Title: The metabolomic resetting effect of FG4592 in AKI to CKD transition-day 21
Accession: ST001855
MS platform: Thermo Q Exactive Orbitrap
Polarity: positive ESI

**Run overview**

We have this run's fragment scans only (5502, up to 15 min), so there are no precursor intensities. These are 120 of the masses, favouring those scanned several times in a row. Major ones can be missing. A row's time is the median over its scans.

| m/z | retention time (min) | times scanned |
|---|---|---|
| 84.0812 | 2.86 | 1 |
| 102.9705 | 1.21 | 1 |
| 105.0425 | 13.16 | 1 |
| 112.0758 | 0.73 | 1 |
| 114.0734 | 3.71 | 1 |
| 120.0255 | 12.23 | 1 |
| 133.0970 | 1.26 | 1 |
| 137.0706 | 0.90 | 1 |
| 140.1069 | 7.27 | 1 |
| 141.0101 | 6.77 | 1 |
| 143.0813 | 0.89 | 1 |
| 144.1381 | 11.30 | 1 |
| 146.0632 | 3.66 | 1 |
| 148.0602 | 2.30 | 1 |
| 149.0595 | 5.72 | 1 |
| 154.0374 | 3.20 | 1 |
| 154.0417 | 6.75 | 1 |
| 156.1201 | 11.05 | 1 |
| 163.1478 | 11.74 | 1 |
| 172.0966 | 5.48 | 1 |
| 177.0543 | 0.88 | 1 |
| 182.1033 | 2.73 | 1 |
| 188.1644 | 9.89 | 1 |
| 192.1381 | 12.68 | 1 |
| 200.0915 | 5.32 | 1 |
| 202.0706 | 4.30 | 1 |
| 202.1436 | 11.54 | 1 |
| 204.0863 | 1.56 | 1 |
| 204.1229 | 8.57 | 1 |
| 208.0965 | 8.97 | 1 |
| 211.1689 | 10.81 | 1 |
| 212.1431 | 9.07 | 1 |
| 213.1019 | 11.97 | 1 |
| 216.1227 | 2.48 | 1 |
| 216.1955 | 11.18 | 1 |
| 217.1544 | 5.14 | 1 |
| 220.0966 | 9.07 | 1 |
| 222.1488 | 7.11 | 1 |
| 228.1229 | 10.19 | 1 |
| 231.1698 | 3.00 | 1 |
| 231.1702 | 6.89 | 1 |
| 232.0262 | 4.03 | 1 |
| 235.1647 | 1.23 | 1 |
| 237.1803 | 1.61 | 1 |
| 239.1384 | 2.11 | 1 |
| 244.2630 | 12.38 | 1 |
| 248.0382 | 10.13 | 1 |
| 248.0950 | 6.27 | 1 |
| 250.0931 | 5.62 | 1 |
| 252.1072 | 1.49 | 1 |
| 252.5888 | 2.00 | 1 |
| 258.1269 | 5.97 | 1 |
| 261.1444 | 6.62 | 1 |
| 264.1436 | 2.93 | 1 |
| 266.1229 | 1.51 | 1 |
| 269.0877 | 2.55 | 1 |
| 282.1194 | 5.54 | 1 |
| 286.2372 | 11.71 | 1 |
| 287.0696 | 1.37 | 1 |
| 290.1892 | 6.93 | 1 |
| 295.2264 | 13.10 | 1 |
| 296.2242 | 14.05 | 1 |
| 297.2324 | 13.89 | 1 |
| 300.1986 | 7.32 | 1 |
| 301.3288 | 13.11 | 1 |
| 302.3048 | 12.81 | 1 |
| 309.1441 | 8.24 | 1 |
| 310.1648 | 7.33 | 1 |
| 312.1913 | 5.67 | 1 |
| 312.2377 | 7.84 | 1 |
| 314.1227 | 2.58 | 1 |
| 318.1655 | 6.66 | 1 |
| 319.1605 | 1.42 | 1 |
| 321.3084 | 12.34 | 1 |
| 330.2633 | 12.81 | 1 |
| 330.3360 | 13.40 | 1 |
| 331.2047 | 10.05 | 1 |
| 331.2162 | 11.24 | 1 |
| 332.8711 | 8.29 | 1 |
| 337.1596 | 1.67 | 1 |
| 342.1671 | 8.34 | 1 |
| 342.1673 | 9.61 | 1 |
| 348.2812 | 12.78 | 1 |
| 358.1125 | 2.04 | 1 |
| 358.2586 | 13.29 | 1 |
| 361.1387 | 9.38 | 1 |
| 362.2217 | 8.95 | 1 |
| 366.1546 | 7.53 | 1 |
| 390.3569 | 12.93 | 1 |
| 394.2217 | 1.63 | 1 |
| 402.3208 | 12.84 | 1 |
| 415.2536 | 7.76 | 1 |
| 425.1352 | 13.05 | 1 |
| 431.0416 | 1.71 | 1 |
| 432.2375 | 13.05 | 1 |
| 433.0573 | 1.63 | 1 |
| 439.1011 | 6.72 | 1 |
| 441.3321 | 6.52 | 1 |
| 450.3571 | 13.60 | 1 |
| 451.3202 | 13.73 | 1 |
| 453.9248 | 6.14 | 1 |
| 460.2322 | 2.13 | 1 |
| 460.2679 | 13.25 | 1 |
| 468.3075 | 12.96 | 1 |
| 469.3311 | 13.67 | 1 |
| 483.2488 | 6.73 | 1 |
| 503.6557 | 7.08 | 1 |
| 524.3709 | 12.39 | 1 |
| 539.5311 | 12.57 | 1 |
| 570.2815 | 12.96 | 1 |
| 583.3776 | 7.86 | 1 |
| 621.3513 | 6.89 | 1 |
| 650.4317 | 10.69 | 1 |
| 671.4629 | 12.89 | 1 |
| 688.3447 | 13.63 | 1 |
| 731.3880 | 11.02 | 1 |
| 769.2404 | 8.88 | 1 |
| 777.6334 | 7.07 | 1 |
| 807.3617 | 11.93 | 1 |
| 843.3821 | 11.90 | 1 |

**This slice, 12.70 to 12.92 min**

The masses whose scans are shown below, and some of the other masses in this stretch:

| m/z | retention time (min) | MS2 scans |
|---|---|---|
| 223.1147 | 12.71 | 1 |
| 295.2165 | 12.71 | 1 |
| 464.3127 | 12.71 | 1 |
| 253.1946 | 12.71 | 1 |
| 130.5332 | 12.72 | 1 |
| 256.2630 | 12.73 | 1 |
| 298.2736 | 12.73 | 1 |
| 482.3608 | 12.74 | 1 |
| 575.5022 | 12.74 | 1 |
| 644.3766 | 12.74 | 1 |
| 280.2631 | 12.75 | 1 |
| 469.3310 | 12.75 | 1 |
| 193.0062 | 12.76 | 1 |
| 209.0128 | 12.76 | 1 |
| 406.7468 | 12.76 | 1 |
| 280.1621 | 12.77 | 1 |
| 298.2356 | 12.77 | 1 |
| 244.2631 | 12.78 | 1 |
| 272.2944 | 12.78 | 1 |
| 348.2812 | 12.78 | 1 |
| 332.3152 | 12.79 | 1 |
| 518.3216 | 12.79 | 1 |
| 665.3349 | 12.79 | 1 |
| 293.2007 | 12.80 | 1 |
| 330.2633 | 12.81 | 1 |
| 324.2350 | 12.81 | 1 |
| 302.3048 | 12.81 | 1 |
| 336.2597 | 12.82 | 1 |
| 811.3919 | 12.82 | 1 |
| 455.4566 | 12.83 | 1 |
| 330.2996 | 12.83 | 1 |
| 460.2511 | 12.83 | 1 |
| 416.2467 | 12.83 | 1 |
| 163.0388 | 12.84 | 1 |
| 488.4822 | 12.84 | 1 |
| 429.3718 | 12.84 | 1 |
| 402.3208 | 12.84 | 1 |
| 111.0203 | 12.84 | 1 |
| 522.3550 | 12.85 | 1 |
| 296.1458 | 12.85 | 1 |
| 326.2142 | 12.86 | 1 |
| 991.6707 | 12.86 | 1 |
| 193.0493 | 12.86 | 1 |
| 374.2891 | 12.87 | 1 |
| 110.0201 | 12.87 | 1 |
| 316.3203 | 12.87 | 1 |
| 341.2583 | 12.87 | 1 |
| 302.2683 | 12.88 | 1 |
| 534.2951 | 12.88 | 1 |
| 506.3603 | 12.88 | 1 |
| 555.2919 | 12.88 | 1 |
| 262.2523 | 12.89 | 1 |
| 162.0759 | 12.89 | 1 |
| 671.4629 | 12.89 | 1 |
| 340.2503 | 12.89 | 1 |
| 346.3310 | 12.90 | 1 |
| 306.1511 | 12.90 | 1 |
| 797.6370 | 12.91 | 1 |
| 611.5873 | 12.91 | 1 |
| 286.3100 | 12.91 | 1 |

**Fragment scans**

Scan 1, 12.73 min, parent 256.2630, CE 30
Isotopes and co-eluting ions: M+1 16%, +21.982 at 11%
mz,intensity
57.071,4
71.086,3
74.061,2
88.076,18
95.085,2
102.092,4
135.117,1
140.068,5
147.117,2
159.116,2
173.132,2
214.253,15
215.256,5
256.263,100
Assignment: Likely formula C16H33NO ([M+H]+, ion C16H34NO+). (p = 0.92).
Peaks: 256.263: C16H34NO+ (precursor) | 214.253: C14H32N+ loss of C2H2O | 135.117: C10H15+ | 102.092: C5H12NO+ | 95.085: C7H11+ | 88.076: C4H10NO+ | 74.061: C3H8NO+ | 71.086: C5H11+ | 57.071: C4H9+

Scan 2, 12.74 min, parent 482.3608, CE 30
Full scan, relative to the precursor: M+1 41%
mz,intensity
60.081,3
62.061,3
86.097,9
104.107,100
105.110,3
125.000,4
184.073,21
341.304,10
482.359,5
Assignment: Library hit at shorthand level: LPC O-16:0 | C24H52NO6P | [M+H]+.
Peaks: 482.359: C24H53NO6P+ (precursor) | 184.073: C5H15NO4P+ | 125.000: C2H6O4P+ | 104.107: C5H14NO+ | 86.097: C5H12N+ | 60.081: C3H10N+

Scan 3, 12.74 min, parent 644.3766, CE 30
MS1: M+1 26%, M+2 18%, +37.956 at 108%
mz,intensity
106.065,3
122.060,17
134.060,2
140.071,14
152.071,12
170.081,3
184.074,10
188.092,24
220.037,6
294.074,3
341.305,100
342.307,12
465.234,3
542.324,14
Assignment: Likely formula C29H58NO12P ([M+H]+, ion C29H59NO12P+). (p = 0.92).
Structure candidates for C29H58NO12P [M+H]+, most likely first: CCCCCCCCCCCCCCCCCC(=O)OCC(O)COP(=O)(O)OCCNCC1(O)OCC(O)C(O)C1O (0.19) | CCCCCCCCCCCCCCCCCC(=O)OC(CO)COP(=O)(O)OCCNCC1(O)OCC(O)C(O)C1O (0.15) | other (0.66)
Peaks: 542.324: C28H49NO7P+ | 341.305: C21H41O3+ | 220.037: C7H11NO5P+ | 188.092: C8H14NO4+ | 184.074: C5H15NO4P+ | 152.071: C8H10NO2+ | 140.071: C7H10NO2+ | 122.060: C7H8NO+

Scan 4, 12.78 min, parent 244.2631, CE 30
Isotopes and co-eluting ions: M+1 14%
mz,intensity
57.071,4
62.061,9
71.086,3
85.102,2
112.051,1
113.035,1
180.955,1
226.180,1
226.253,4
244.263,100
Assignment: Likely formula C15H33NO ([M+H]+, ion C15H34NO+). (p = 0.96).
Structure candidates for C15H33NO [M+H]+, most likely first: 2-(tridecan-2-ylamino)ethanol, CCCCCCCCCCCC(C)NCCO (0.15) | other (0.85)
Peaks: 244.263: C15H34NO+ (precursor) | 226.253: C15H32N+ loss of H2O | 85.102: C6H13+ | 71.086: C5H11+ | 62.061: C2H8NO+ | 57.071: C4H9+

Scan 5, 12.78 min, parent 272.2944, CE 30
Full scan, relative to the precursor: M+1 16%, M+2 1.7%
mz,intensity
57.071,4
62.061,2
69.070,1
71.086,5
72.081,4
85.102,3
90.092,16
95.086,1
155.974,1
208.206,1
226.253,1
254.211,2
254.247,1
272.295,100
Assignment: Composition C17H38NO+; not identified further. (p = 1.00).
Peaks: 272.295: C17H38NO+ (precursor) | 226.253: C15H32N+ loss of C2H6O | 95.086: C7H11+ | 90.092: C4H12NO+ | 85.102: C6H13+ | 72.081: C4H10N+ | 71.086: C5H11+ | 69.070: C5H9+ | 62.061: C2H8NO+ | 57.071: C4H9+

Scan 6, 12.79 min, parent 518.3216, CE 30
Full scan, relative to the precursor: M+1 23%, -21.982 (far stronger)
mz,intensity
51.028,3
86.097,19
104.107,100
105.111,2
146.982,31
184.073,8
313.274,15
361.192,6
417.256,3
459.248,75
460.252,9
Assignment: Lipid LPC 16:0 (C24H50NO7P, [M+Na]+), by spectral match. The spectrum gives chain length, not branching or attachment site.
Peaks: 459.248: C21H41NaO7P+ loss of C3H9N | 313.274: C19H37O3+ | 146.982: C2H5NaO4P+ | 104.107: C5H14NO+ | 86.097: C5H12N+

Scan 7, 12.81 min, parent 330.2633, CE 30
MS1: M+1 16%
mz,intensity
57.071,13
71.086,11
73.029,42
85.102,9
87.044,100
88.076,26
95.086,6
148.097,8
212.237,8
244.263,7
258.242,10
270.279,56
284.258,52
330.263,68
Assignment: Likely formula C18H35NO4 ([M+H]+, ion C18H36NO4+). (p = 0.81).
Peaks: 330.263: C18H36NO4+ (precursor) | 284.258: C17H34NO2+ loss of CH2O2 | 258.242: C15H32NO2+ loss of C3H4O2 | 244.263: C15H34NO+ loss of C3H2O3 | 212.237: C14H30N+ | 148.097: C6H14NO3+ | 95.086: C7H11+ | 88.076: C4H10NO+ | 87.044: C4H7O2+ | 85.102: C6H13+ | 73.029: C3H5O2+ | 71.086: C5H11+ | 57.071: C4H9+

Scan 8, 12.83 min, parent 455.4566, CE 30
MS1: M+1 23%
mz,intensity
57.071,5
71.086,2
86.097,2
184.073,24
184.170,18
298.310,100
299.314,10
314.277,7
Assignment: Formula candidates: C28H59N2O2+, score 0.44.

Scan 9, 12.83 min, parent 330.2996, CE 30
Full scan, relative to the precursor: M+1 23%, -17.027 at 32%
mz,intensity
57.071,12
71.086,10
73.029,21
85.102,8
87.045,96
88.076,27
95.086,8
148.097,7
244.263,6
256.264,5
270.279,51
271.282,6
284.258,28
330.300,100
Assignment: Composition C19H40NO3+; not identified further. (p = 0.96).
Peaks: 330.300: C19H40NO3+ (precursor) | 284.258: C17H34NO2+ loss of C2H6O | 270.279: C17H36NO+ loss of C2H4O2 | 256.264: C16H34NO+ loss of C3H6O2 | 244.263: C15H34NO+ loss of C4H6O2 | 148.097: C6H14NO3+ | 95.086: C7H11+ | 88.076: C4H10NO+ | 87.045: C4H7O2+ | 85.102: C6H13+ | 73.029: C3H5O2+ | 71.086: C5H11+ | 57.071: C4H9+

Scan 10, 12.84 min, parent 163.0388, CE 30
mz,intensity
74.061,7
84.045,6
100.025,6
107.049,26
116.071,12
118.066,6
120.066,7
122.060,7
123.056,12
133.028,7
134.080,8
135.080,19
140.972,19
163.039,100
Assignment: Fragments with one fitting formula: 116.071 C5H10NO2+, 107.049 C7H7O+, 84.045 C4H6NO+, 74.061 C3H8NO+. Often a marker: 84.045 (glutamate or glutamine fragment); isomers are possible. The spectrum may be mixed.

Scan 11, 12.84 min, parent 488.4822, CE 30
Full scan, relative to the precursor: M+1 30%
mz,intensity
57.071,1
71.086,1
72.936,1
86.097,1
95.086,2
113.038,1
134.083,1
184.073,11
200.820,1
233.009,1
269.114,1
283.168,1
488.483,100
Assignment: Fragments with one fitting formula: 95.086 C7H11+, 86.097 C5H12N+, 71.086 C5H11+, 57.071 C4H9+.

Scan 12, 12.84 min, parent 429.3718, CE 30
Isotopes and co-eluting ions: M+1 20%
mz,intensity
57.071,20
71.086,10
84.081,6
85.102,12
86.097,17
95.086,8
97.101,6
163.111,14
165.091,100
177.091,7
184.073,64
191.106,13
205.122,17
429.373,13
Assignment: Fragments with one fitting formula: 97.101 C7H13+, 95.086 C7H11+, 86.097 C5H12N+, 85.102 C6H13+, 84.081 C5H10N+.

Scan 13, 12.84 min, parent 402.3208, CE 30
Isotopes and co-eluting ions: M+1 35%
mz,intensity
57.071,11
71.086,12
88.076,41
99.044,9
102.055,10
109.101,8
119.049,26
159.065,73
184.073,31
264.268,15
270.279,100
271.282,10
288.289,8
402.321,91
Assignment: Formula candidates: C22H44NO5+, score 0.87. Under C22H44NO5+: peaks explained: 288.289 C17H38NO2+, 270.279 C17H36NO+, 264.268 C18H34N+, 159.065 C7H11O4+, 119.049 C8H7O+, 109.101 C8H13+, 102.055 C4H8NO2+, 99.044 C5H7O2+, 88.076 C4H10NO+, 71.086 C5H11+, 57.071 C4H9+. Losses from the precursor: C5H8O4 to 270.279.

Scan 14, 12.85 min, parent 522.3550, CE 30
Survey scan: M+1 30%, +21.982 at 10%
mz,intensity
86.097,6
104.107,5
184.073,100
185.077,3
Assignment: Fragments are those of a lysophosphatidylcholine. Mass fits LPC 18:1, C26H52NO7P, as [M+H]+.
Peaks: 184.073: C5H15NO4P+ | 104.107: C5H14NO+ | 86.097: C5H12N+

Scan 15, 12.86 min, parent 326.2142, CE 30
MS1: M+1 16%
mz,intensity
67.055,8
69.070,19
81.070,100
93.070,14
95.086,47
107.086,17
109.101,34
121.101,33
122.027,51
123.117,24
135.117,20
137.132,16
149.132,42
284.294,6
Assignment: Likely S-farnesylcysteine, CC(C)=CCCC(C)=CCCC(C)=CCSCC(N)C(=O)O (C18H31NO2S, [M+H]+). (p = 0.70). Class: Prenol lipids.
Structure candidates for C18H31NO2S [M+H]+, most likely first: S-farnesylcysteine, CC(C)=CCCC(C)=CCCC(C)=CCSCC(N)C(=O)O (0.70) | CC(C)=CCCC(C)=CCCC(C)=CCNC(CS)C(=O)O (0.08) | other (0.22)
Peaks: 149.132: C11H17+ | 137.132: C10H17+ (piece *CC=C(C)CCC=C(C)C) | 135.117: C10H15+ | 123.117: C9H15+ (piece *C=C(C)CCC=C(C)C) | 122.027: C3H8NO2S+ | 121.101: C9H13+ | 109.101: C8H13+ | 107.086: C8H11+ | 95.086: C7H11+ | 93.070: C7H9+ | 81.070: C6H9+ | 69.070: C5H9+ (piece *CC=C(C)C) | 67.055: C5H7+

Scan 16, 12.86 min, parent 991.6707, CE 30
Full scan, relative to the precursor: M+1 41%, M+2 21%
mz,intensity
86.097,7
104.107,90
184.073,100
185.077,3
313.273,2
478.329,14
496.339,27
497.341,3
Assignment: Appears at about the same time as scan 6, and together they fit one molecule, C24H50NO7P, as [M+Na]+ there and [2M+H]+ here. The ion is then C48H101N2O14P2+.
Peaks: 496.339: C24H51NO7P+ | 478.329: C24H49NO6P+ | 184.073: C5H15NO4P+ | 104.107: C5H14NO+ | 86.097: C5H12N+

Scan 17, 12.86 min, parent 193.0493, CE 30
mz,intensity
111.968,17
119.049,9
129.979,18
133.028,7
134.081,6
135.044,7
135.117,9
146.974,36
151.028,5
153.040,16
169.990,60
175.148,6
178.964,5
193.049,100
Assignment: Ion formula probably C10H9O4+. This spectrum alone may not be enough to confirm it. Some main peaks are unassigned, so the spectrum may be mixed. The spectrum may be mixed.

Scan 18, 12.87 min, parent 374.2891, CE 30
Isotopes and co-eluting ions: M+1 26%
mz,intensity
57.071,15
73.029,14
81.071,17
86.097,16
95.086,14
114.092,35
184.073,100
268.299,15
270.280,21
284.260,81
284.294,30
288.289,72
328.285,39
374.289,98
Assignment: Losses from the precursor: CH2O2 to 328.285, C3H2O3 to 288.289. Fragments with one fitting formula: 114.092 C6H12NO+, 95.086 C7H11+, 86.097 C5H12N+, 81.071 C6H9+.

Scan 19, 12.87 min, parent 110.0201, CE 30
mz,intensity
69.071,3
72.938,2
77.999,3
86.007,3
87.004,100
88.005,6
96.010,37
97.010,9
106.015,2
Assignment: Likely inorganic or metal-containing ion. (p = 0.92)

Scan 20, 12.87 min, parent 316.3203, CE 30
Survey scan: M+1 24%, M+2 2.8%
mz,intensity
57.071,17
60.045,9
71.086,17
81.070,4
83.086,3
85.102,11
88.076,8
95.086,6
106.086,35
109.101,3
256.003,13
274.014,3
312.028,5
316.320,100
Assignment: Composition C19H42NO2+; not identified further. (p = 0.99).
Peaks: 316.320: C19H42NO2+ (precursor) | 109.101: C8H13+ | 95.086: C7H11+ | 85.102: C6H13+ | 83.086: C6H11+ | 81.070: C6H9+ | 71.086: C5H11+ | 57.071: C4H9+

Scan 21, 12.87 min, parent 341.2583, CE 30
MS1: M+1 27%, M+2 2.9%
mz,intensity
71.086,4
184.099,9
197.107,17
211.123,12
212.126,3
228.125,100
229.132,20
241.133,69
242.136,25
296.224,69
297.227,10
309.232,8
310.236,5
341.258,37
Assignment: Likely formula C22H32N2O ([M+H]+, ion C22H33N2O+). (p = 0.88).
Peaks: 341.258: C22H33N2O+ (precursor) | 309.232: C21H29N2+ loss of CH4O | 296.224: C20H28N2+• | 241.133: C15H17N2O+ | 228.125: C14H16N2O+• | 211.123: C14H15N2+ | 197.107: C13H13N2+

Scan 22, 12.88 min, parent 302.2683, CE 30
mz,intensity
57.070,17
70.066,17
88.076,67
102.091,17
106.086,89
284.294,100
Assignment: Likely formula C17H35NO3 ([M+H]+, ion C17H36NO3+). (p = 0.75) The spectrum may be mixed.
Peaks: 106.086: C4H12NO2+ | 102.091: C5H12NO+ | 88.076: C4H10NO+ | 70.066: C4H8N+ | 57.070: C4H9+

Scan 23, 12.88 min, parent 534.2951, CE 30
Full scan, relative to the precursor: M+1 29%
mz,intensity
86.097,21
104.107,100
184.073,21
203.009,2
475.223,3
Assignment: Probably LPC 16:0, C24H50NO7P, as [M+K]+. (p = 0.81).
Peaks: 104.107: C5H14NO+ | 86.097: C5H12N+

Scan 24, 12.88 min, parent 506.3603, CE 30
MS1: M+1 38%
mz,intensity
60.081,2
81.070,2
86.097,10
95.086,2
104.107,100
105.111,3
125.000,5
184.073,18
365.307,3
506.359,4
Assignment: Probably LPC O-18:2, C26H52NO6P, as [M+H]+. (p = 0.78).
Peaks: 506.359: C26H53NO6P+ (precursor) | 184.073: C5H15NO4P+ | 125.000: C2H6O4P+ | 104.107: C5H14NO+ | 86.097: C5H12N+

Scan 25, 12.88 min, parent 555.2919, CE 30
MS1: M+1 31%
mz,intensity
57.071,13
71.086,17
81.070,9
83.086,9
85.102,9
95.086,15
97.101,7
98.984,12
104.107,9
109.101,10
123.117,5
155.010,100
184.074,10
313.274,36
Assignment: Probably LPI 16:0, C25H49O12P, as [M+H-H2O]+. (p = 0.82).
Peaks: 313.274: C19H37O3+ | 155.010: C3H8O5P+ | 123.117: C9H15+ | 109.101: C8H13+ | 98.984: H4O4P+ | 97.101: C7H13+ | 95.086: C7H11+ | 85.102: C6H13+ | 83.086: C6H11+ | 81.070: C6H9+ | 71.086: C5H11+ | 57.071: C4H9+

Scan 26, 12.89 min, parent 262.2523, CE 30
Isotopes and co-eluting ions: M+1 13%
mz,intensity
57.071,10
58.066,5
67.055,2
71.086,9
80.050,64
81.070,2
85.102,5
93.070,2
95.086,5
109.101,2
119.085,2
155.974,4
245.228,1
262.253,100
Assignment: Tentatively 1-tridecylpyridin-1-ium, CCCCCCCCCCCCC[n+]1ccccc1 or a related isomer (C18H32N, [M]+). (p = 0.67).
Peaks: 262.253: C18H32N+ (precursor) | 95.086: C7H11+ | 85.102: C6H13+ | 80.050: C5H6N+ | 71.086: C5H11+ | 58.066: C3H8N+ | 57.071: C4H9+

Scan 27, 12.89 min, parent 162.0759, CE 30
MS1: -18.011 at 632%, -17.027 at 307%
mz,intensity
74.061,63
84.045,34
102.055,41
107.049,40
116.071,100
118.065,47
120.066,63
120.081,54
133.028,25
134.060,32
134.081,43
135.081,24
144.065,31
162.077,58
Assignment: Likely formula C6H11NO4 ([M+H]+, ion C6H12NO4+). (p = 0.97).
Peaks: 162.077: C6H12NO4+ (precursor) | 144.065: C6H10NO3+ loss of H2O | 134.081: C5H12NO3+ loss of CO | 120.066: C4H10NO3+ loss of C2H2O | 116.071: C5H10NO2+ loss of CH2O2 | 102.055: C4H8NO2+ loss of C2H4O2 | 84.045: C4H6NO+ loss of C2H6O3 | 74.061: C3H8NO+ loss of C3H4O3

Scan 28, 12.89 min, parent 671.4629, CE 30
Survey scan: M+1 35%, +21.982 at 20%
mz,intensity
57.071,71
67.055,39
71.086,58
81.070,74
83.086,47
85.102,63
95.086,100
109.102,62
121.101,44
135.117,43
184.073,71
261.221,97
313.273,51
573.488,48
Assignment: Losses from the precursor: H3PO4 to 573.488. Fragments with one fitting formula: 135.117 C10H15+, 121.101 C9H13+, 109.102 C8H13+, 95.086 C7H11+, 85.102 C6H13+, 83.086 C6H11+, 81.070 C6H9+, 71.086 C5H11+, 67.055 C5H7+, 57.071 C4H9+.

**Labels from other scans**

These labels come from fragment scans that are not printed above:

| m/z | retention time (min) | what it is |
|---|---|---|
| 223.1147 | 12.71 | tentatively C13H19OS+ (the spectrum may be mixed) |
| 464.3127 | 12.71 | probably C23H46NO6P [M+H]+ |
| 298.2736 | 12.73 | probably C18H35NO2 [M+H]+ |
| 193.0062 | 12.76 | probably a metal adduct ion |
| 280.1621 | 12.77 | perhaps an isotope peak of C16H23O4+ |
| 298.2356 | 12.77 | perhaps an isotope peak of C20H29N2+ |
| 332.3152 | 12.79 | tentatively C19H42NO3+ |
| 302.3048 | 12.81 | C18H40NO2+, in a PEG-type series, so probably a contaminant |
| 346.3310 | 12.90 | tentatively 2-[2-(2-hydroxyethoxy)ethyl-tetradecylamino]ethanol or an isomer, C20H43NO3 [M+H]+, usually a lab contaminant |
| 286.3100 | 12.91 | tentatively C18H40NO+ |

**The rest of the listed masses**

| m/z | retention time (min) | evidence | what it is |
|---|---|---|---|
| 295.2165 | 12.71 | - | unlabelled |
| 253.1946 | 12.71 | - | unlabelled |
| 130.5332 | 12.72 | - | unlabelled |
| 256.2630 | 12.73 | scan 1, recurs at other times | probably C16H33NO [M+H]+ (perhaps background, or a peak's tail) |
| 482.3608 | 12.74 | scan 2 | putatively LPC O-16:0, C24H52NO6P [M+H]+ |
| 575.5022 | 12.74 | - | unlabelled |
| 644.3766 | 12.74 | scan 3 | probably C29H58NO12P [M+H]+ |
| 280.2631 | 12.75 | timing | probably [M+H-H2O]+ of the molecule that gives 298.2736 (C18H35NO2) |
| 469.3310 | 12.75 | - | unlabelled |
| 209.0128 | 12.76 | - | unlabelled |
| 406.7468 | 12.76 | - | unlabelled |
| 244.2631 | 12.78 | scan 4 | probably C15H33NO [M+H]+ |
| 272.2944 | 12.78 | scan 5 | C17H38NO+ |
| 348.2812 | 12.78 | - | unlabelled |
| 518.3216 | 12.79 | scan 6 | putatively LPC 16:0, C24H50NO7P [M+Na]+ |
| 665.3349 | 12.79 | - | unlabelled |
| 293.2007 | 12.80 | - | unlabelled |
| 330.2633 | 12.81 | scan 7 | probably C18H35NO4 [M+H]+ |
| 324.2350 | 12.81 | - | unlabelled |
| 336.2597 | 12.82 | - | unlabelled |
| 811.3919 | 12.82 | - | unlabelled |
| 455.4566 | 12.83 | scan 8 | unlabelled |
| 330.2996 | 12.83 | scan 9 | C19H40NO3+ |
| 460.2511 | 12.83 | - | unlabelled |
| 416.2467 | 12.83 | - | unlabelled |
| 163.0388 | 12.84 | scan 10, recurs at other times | unlabelled (perhaps background, or a peak's tail) |
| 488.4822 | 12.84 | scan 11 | unlabelled |
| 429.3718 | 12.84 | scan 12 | unlabelled |
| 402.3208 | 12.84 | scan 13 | unlabelled |
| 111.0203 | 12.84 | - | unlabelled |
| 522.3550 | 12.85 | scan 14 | LPC 18:1, C26H52NO7P [M+H]+ |
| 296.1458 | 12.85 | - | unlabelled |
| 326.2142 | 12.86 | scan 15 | likely S-farnesylcysteine, C18H31NO2S [M+H]+ |
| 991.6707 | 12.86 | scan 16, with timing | probably [2M+H]+ of the molecule that gives 518.3216 (putatively LPC 16:0) |
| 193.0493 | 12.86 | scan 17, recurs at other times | tentatively C10H9O4+ (the spectrum may be mixed) (perhaps background, or a peak's tail) |
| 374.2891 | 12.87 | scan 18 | unlabelled |
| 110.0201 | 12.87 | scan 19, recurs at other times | probably an inorganic or metal-containing ion (perhaps background, or a peak's tail) |
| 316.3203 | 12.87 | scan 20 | C19H42NO2+ |
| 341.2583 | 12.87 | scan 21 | probably C22H32N2O [M+H]+ |
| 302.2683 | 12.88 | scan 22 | probably C17H35NO3 [M+H]+ (the spectrum may be mixed) |
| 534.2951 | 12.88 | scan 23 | likely LPC 16:0, C24H50NO7P [M+K]+ |
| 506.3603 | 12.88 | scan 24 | likely LPC O-18:2, C26H52NO6P [M+H]+ |
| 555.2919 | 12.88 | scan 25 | likely LPI 16:0, C25H49O12P [M+H-H2O]+ |
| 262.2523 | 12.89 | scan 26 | tentatively 1-tridecylpyridin-1-ium or an isomer, C18H32N [M]+ |
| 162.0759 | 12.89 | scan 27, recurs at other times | probably C6H11NO4 [M+H]+ (perhaps background, or a peak's tail) |
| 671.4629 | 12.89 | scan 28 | unlabelled |
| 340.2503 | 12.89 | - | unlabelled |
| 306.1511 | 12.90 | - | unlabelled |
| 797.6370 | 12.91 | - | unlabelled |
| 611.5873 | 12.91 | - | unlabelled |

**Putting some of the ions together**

- At 12.73 min, 2 masses probably come from one molecule, C18H35NO2: 298.2736 [M+H]+ and 280.2631 [M+H-H2O]+.
- At 12.79 min, 2 masses probably come from one molecule, putatively LPC 16:0 (C24H50NO7P): 518.3216 [M+Na]+ and 991.6707 [2M+H]+.